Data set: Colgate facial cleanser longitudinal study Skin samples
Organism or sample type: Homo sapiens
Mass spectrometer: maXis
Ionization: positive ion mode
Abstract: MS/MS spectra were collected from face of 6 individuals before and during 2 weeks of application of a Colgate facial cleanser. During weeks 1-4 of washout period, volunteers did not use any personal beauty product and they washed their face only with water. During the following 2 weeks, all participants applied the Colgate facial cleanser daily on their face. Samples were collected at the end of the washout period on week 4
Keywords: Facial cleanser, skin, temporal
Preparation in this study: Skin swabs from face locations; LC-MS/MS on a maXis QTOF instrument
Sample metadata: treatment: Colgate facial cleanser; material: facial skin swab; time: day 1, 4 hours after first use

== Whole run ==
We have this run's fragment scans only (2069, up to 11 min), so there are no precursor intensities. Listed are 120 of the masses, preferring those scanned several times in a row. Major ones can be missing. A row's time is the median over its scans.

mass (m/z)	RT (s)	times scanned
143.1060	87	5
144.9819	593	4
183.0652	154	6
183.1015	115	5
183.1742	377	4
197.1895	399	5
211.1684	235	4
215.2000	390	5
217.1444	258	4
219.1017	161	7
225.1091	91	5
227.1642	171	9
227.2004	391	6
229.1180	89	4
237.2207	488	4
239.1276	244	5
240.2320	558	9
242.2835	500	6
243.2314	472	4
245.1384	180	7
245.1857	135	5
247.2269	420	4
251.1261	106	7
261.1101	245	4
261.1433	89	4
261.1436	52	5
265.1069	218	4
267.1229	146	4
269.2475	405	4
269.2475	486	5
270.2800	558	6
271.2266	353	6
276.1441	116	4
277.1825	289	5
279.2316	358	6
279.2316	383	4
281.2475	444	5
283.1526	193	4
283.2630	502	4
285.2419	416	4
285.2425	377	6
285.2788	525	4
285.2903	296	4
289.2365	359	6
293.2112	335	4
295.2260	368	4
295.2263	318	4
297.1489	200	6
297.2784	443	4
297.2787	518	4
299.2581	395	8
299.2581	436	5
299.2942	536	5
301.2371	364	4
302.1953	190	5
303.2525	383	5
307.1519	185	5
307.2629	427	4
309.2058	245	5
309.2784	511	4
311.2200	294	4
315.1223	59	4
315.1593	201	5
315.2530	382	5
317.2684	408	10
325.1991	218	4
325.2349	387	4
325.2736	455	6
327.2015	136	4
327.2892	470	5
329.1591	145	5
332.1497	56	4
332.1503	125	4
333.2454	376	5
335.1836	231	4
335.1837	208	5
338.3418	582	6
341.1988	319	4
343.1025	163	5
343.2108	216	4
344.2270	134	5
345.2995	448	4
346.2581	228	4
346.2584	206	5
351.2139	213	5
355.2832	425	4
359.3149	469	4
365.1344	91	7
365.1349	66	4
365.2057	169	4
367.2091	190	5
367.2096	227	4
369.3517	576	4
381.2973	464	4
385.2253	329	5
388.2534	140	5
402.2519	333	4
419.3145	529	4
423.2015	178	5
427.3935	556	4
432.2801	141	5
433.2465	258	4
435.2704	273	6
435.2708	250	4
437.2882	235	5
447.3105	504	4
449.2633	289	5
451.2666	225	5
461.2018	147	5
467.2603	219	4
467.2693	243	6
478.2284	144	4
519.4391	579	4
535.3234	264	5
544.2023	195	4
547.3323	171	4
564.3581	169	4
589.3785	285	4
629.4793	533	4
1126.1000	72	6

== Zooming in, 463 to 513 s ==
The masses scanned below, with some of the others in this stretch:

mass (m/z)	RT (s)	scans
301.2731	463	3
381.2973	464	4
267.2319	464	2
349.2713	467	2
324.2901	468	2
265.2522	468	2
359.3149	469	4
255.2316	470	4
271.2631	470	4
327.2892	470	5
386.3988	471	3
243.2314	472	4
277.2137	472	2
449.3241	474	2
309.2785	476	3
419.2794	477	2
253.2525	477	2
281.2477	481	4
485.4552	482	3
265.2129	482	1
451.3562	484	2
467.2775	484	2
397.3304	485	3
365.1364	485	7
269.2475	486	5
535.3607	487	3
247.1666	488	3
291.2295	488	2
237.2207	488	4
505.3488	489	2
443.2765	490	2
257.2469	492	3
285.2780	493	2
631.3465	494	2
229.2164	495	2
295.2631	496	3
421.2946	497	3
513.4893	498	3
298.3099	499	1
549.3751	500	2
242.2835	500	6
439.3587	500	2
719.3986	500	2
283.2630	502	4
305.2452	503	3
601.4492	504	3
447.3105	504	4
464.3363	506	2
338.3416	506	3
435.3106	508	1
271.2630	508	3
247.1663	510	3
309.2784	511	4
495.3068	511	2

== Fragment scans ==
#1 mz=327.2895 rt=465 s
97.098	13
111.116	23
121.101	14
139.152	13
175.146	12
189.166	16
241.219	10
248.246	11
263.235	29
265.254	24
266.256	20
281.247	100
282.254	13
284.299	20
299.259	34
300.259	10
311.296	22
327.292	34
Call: Composition C20H39O3+; not identified further. Likely class: Fatty Acyls.
Peaks:
  111.116: C8H15+
  121.101: C9H13+
  263.235: C18H31O+
  265.254: C18H33O+ (loss of C2H6O2)
  281.247: C18H33O2+ (loss of C2H6O)
  299.259: C18H35O3+ (loss of C2H4)
  327.292: C20H39O3+ precursor
Ranked candidates for C20H38O3 [M+H]+:
  0.06 ethyl 8-oxooctadecanoate, CCCCCCCCCCC(=O)CCCCCCC(=O)OCC
  0.04 ethyl 8-(3-octyloxiran-2-yl)octanoate, CCCCCCCCC1OC1CCCCCCCC(=O)OCC
  0.90 none of these

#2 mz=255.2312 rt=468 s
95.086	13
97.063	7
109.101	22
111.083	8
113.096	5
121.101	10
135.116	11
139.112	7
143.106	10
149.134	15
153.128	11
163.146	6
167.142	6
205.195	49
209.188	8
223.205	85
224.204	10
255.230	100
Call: Composition C16H31O2+; not identified further. This scan alone may not settle the call.
Peaks:
  95.086: C7H11+
  109.101: C8H13+
  113.096: C7H13O+
  121.101: C9H13+
  135.116: C10H15+
  139.112: C9H15O+
  143.106: C8H15O2+
  153.128: C10H17O+
  167.142: C11H19O+ (loss of C5H12O)
  205.195: C15H25+
  209.188: C14H25O+ (loss of C2H6O)
  223.205: C15H27O+ (loss of CH4O)
  255.230: C16H31O2+ precursor

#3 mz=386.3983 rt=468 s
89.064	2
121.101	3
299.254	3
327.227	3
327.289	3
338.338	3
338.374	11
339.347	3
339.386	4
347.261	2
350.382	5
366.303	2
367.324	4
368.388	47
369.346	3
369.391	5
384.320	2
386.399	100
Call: Best ion formula, uncertain: C24H52NO2+.
Peaks:
  121.101: C9H13+
  368.388: C24H50NO+ (loss of H2O)
  386.399: C24H52NO2+ precursor

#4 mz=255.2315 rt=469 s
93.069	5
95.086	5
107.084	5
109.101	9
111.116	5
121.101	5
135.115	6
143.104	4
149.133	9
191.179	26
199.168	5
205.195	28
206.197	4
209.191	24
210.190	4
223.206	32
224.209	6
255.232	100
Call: Composition C16H31O2+; not identified further. Likely class: Fatty Acyls.
Peaks:
  93.069: C7H9+
  95.086: C7H11+
  107.084: C8H11+
  109.101: C8H13+
  111.116: C8H15+
  121.101: C9H13+
  135.115: C10H15+
  191.179: C14H23+
  199.168: C12H23O2+ (loss of C4H8)
  205.195: C15H25+
  209.191: C14H25O+ (loss of C2H6O)
  223.206: C15H27O+ (loss of CH4O)
  255.232: C16H31O2+ precursor

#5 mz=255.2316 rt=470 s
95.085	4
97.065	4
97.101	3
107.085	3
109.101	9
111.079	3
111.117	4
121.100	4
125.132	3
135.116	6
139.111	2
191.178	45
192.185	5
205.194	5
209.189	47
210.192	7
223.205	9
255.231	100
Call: Composition C16H31O2+; not identified further. Likely class: Fatty Acyls.
Peaks:
  95.085: C7H11+
  97.065: C6H9O+
  97.101: C7H13+
  107.085: C8H11+
  109.101: C8H13+
  111.079: C7H11O+
  111.117: C8H15+
  121.100: C9H13+
  125.132: C9H17+
  135.116: C10H15+
  139.111: C9H15O+
  191.178: C14H23+
  205.194: C15H25+
  209.189: C14H25O+ (loss of C2H6O)
  223.205: C15H27O+ (loss of CH4O)
  255.231: C16H31O2+ precursor

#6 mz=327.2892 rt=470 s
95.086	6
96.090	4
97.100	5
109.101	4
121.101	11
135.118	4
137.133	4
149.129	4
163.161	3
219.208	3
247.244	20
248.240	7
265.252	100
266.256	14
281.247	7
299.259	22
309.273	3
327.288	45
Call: Ion C20H39O3+, likely [M+H]+ of C20H38O3; structure open. Likely class: Fatty Acyls.
Peaks:
  95.086: C7H11+
  109.101: C8H13+
  121.101: C9H13+
  135.118: C10H15+
  137.133: C10H17+
  247.244: C18H31+
  265.252: C18H33O+ (loss of C2H6O2)
  281.247: C18H33O2+ (loss of C2H6O)
  299.259: C18H35O3+ (loss of C2H4)
  327.288: C20H39O3+ precursor

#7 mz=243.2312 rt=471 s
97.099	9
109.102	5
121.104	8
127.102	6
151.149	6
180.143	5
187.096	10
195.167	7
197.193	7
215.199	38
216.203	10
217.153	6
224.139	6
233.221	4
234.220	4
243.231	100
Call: Ion C15H31O2+, likely [M+H]+ of C15H30O2; structure open.

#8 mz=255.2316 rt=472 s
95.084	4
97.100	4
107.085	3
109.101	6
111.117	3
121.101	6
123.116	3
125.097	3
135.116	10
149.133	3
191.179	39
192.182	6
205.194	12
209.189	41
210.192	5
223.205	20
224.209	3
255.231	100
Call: Composition C16H31O2+; not identified further.
Peaks:
  95.084: C7H11+
  97.100: C7H13+
  107.085: C8H11+
  109.101: C8H13+
  111.117: C8H15+
  121.101: C9H13+
  123.116: C9H15+
  125.097: C8H13O+
  135.116: C10H15+
  191.179: C14H23+
  205.194: C15H25+
  209.189: C14H25O+ (loss of C2H6O)
  223.205: C15H27O+ (loss of CH4O)
  255.231: C16H31O2+ precursor

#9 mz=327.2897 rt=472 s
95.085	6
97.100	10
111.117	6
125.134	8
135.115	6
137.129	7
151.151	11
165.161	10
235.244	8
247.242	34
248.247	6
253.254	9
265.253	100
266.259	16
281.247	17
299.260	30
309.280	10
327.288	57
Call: Composition C20H39O3+; not identified further.
Peaks:
  95.085: C7H11+
  97.100: C7H13+
  111.117: C8H15+
  125.134: C9H17+
  235.244: C17H31+ (loss of C3H8O3)
  247.242: C18H31+
  253.254: C17H33O+ (loss of C3H6O2)
  265.253: C18H33O+ (loss of C2H6O2)
  281.247: C18H33O2+ (loss of C2H6O)
  299.260: C18H35O3+ (loss of C2H4)
  309.280: C20H37O2+ (loss of H2O)
  327.288: C20H39O3+ precursor

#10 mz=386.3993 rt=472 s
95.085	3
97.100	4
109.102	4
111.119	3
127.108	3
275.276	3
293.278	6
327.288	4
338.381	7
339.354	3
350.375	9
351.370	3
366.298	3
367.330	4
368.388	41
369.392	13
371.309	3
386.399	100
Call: Ion C24H52NO2+, likely [M+H]+ of C24H51NO2; structure open.
Peaks:
  95.085: C7H11+
  97.100: C7H13+
  109.102: C8H13+
  338.381: C23H48N+ (loss of CH4O2)
  350.375: C24H48N+ (loss of 2 H2O)
  368.388: C24H50NO+ (loss of H2O)
  386.399: C24H52NO2+ precursor

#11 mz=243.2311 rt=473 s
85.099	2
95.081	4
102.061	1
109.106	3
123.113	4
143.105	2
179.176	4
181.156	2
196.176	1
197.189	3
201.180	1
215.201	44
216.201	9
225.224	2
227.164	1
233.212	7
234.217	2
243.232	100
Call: Ion C15H31O2+, likely [M+H]+ of C15H30O2; structure open. This scan alone may not settle the call.
Peaks:
  197.189: C13H25O+ (loss of C2H6O)
  215.201: C13H27O2+ (loss of C2H4)
  243.232: C15H31O2+ precursor
Ranked candidates for C15H30O2 [M+H]+:
  0.19 Methyl tetradecanoate, CCCCCCCCCCCCCC(=O)OC
  0.07 Ethyl tridecanoate, CCCCCCCCCCCCC(=O)OCC
  0.03 propionyl dodecanoate, CCCCCCCCCCCC(=O)OCCC
  0.71 none of these

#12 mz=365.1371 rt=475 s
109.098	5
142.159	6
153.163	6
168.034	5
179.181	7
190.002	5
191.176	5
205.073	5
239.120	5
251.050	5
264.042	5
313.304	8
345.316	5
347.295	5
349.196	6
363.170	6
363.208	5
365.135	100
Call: Best ion formula, uncertain: C20H22NaO5+. This scan alone may not settle the call.

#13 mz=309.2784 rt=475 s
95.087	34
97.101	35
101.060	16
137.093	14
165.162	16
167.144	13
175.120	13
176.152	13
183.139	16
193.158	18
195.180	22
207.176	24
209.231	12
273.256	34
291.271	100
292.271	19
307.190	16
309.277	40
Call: Composition C20H37O2+; not identified further.

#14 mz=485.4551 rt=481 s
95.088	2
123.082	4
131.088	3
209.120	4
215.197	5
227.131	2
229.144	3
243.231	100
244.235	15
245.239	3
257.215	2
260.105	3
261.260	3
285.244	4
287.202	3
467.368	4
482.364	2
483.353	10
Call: Composition C30H61O4+; not identified further.
Peaks:
  243.231: C15H31O2+
  285.244: C17H33O3+

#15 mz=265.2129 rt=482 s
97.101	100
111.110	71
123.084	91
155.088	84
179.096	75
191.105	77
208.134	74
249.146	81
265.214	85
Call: Composition C15H30NaO2+; not identified further. Another ion of the same compound would help confirm this.

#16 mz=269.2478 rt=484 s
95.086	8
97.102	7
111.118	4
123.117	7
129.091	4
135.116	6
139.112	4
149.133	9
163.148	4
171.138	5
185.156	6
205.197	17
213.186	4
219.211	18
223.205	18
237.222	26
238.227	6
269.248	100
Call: Composition C17H33O2+; not identified further. Likely class: Fatty Acyls.
Peaks:
  95.086: C7H11+
  97.102: C7H13+
  111.118: C8H15+
  123.117: C9H15+
  129.091: C7H13O2+
  135.116: C10H15+
  139.112: C9H15O+
  171.138: C10H19O2+ (loss of C7H14)
  205.197: C15H25+
  213.186: C13H25O2+ (loss of C4H8)
  219.211: C16H27+
  223.205: C15H27O+ (loss of C2H6O)
  237.222: C16H29O+ (loss of CH4O)
  269.248: C17H33O2+ precursor

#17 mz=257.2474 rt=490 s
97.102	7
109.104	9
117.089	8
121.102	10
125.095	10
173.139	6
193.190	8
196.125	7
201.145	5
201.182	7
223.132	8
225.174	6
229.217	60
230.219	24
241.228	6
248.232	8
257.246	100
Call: Ethyl myristate, CCCCCCCCCCCCCC(=O)OCC or a close isomer (C16H32O2, [M+H]+).
Peaks:
  97.102: C7H13+
  121.102: C9H13+
  125.095: C8H13O+
  229.217: C14H29O2+ (loss of C2H4)
  257.246: C16H33O2+ precursor
Ranked candidates for C16H32O2 [M+H]+:
  0.43 Ethyl myristate, CCCCCCCCCCCCCC(=O)OCC
  0.57 none of these

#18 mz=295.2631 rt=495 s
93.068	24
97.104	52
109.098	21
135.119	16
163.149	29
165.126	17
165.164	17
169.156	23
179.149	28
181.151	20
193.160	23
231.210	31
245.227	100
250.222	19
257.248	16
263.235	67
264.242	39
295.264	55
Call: Composition C19H35O2+; not identified further.
Peaks:
  163.149: C12H19+
  165.164: C12H21+
  193.160: C13H21O+
  231.210: C17H27+
  245.227: C18H29+
  257.248: C16H33O2+ (loss of C3H2)
  263.235: C18H31O+ (loss of CH4O)
  295.264: C19H35O2+ precursor

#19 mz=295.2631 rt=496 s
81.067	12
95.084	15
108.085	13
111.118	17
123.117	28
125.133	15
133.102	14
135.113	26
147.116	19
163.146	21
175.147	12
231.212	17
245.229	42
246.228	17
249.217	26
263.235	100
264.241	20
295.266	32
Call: Composition C19H35O2+; not identified further.
Peaks:
  95.084: C7H11+
  111.118: C8H15+
  123.117: C9H15+
  125.133: C9H17+
  133.102: C10H13+
  147.116: C11H15+
  231.212: C17H27+
  263.235: C18H31O+ (loss of CH4O)
  295.266: C19H35O2+ precursor

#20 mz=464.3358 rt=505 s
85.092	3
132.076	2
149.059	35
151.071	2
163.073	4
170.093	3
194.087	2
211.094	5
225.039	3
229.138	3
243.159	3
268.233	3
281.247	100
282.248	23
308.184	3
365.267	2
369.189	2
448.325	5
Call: Ion C27H46NO5+, likely [M+NH4]+ of C27H42O5; structure open. Likely class: Benzene and substituted derivatives.
Peaks:
  149.059: C9H9O2+
  281.247: C18H33O2+
Ranked candidates for C27H42O5 [M+NH4]+:
  0.22 CCCCCCC=CCCCCCCCC(=O)OCCOCCOC(=O)c1ccccc1 (in silico)
  0.78 none of these

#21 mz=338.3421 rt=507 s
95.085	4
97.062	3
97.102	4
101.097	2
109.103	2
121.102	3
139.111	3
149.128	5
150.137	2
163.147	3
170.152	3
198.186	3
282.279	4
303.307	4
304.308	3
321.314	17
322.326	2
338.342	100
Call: Likely the lipid FA 22:1 amide (C22H43NO, [M+H]+).
Peaks:
  95.085: C7H11+
  97.102: C7H13+
  101.097: C6H13O+
  121.102: C9H13+
  139.111: C9H15O+
  163.147: C12H19+
  198.186: C12H24NO+
  282.279: C18H36NO+ (loss of C4H8)
  303.307: C22H39+ (loss of H2O + NH3)
  321.314: C22H41O+ (loss of NH3)
  338.342: C22H44NO+ precursor

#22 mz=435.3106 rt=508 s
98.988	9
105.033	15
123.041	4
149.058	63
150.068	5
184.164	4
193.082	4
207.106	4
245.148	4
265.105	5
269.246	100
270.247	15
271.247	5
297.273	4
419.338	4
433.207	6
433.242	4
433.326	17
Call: Ion C26H43O5+, likely [M+H]+ of C26H42O5; structure open. Likely class: Benzene and substituted derivatives.
Peaks:
  105.033: C7H5O+
  149.058: C9H9O2+
  265.105: C14H17O5+
  269.246: C17H33O2+
Ranked candidates for C26H42O5 [M+H]+:
  0.16 CCCCCCCCCCCCCCC(=O)OCCOCCOC(=O)c1ccccc1 (in silico)
  0.84 none of these

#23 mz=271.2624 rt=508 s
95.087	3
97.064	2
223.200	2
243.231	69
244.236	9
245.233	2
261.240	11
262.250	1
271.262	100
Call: Ion C17H35O2+, likely [M+H]+ of C17H34O2; structure open.
Peaks:
  243.231: C15H31O2+ (loss of C2H4)
  271.262: C17H35O2+ precursor

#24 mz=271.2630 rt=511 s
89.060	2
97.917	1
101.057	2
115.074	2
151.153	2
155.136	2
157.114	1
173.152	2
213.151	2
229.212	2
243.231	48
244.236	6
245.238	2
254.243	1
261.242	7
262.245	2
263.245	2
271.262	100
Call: Ion C17H35O2+, likely [M+H]+ of C17H34O2; structure open.
Peaks:
  115.074: C6H11O2+
  173.152: C10H21O2+ (loss of C7H14)
  243.231: C15H31O2+ (loss of C2H4)
  271.262: C17H35O2+ precursor

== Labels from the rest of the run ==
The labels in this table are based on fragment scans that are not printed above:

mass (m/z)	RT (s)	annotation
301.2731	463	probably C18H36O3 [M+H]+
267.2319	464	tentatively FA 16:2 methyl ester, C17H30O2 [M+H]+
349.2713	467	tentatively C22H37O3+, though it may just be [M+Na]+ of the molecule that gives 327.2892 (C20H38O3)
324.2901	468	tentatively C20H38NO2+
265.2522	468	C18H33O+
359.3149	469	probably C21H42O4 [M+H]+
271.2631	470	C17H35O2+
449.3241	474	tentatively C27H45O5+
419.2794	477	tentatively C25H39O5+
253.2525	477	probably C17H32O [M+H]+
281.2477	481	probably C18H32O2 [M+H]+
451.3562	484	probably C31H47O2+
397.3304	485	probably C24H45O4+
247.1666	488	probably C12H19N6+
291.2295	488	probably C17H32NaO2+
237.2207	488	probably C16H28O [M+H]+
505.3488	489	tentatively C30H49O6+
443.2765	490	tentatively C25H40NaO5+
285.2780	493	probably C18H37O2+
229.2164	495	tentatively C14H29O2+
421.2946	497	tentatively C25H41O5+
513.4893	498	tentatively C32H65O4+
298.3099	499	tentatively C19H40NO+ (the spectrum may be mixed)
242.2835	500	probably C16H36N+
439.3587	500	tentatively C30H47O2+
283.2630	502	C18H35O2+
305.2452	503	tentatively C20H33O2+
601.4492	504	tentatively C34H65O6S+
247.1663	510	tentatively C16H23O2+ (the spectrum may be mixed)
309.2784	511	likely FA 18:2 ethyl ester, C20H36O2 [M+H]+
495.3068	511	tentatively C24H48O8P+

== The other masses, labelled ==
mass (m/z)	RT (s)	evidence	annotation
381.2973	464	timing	probably [M+Na]+ of the molecule that gives 359.3149 (C21H42O4)
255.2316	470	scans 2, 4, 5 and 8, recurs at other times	probably C16H31O2+ (perhaps background, or a peak's tail)
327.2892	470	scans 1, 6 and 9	probably C20H38O3 [M+H]+
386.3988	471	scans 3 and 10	probably C24H51NO2 [M+H]+
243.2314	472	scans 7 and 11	probably C15H30O2 [M+H]+
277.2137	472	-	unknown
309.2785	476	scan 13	probably C20H37O2+
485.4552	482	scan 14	C30H61O4+
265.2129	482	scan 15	probably C15H30NaO2+
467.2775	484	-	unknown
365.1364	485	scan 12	tentatively C20H22NaO5+
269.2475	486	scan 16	C17H33O2+
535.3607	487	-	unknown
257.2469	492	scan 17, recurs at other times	Ethyl myristate or an isomer, C16H32O2 [M+H]+ (perhaps background, or a peak's tail)
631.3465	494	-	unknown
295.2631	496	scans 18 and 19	C19H35O2+
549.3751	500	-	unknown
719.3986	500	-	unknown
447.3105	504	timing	probably [M+H]+ of the molecule that gives 464.3363 (C27H42O5)
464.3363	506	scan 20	probably C27H42O5 [M+NH4]+
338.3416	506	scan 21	likely FA 22:1 amide, C22H43NO [M+H]+, usually a lab contaminant
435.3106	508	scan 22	probably C26H42O5 [M+H]+
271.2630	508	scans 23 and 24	probably C17H34O2 [M+H]+

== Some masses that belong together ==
- At 469 s, 2 masses probably come from one molecule, C21H42O4: 359.3149 [M+H]+ and 381.2973 [M+Na]+.
- At 506 s, 2 masses probably come from one molecule, C27H42O5: 464.3363 [M+NH4]+ and 447.3105 [M+H]+.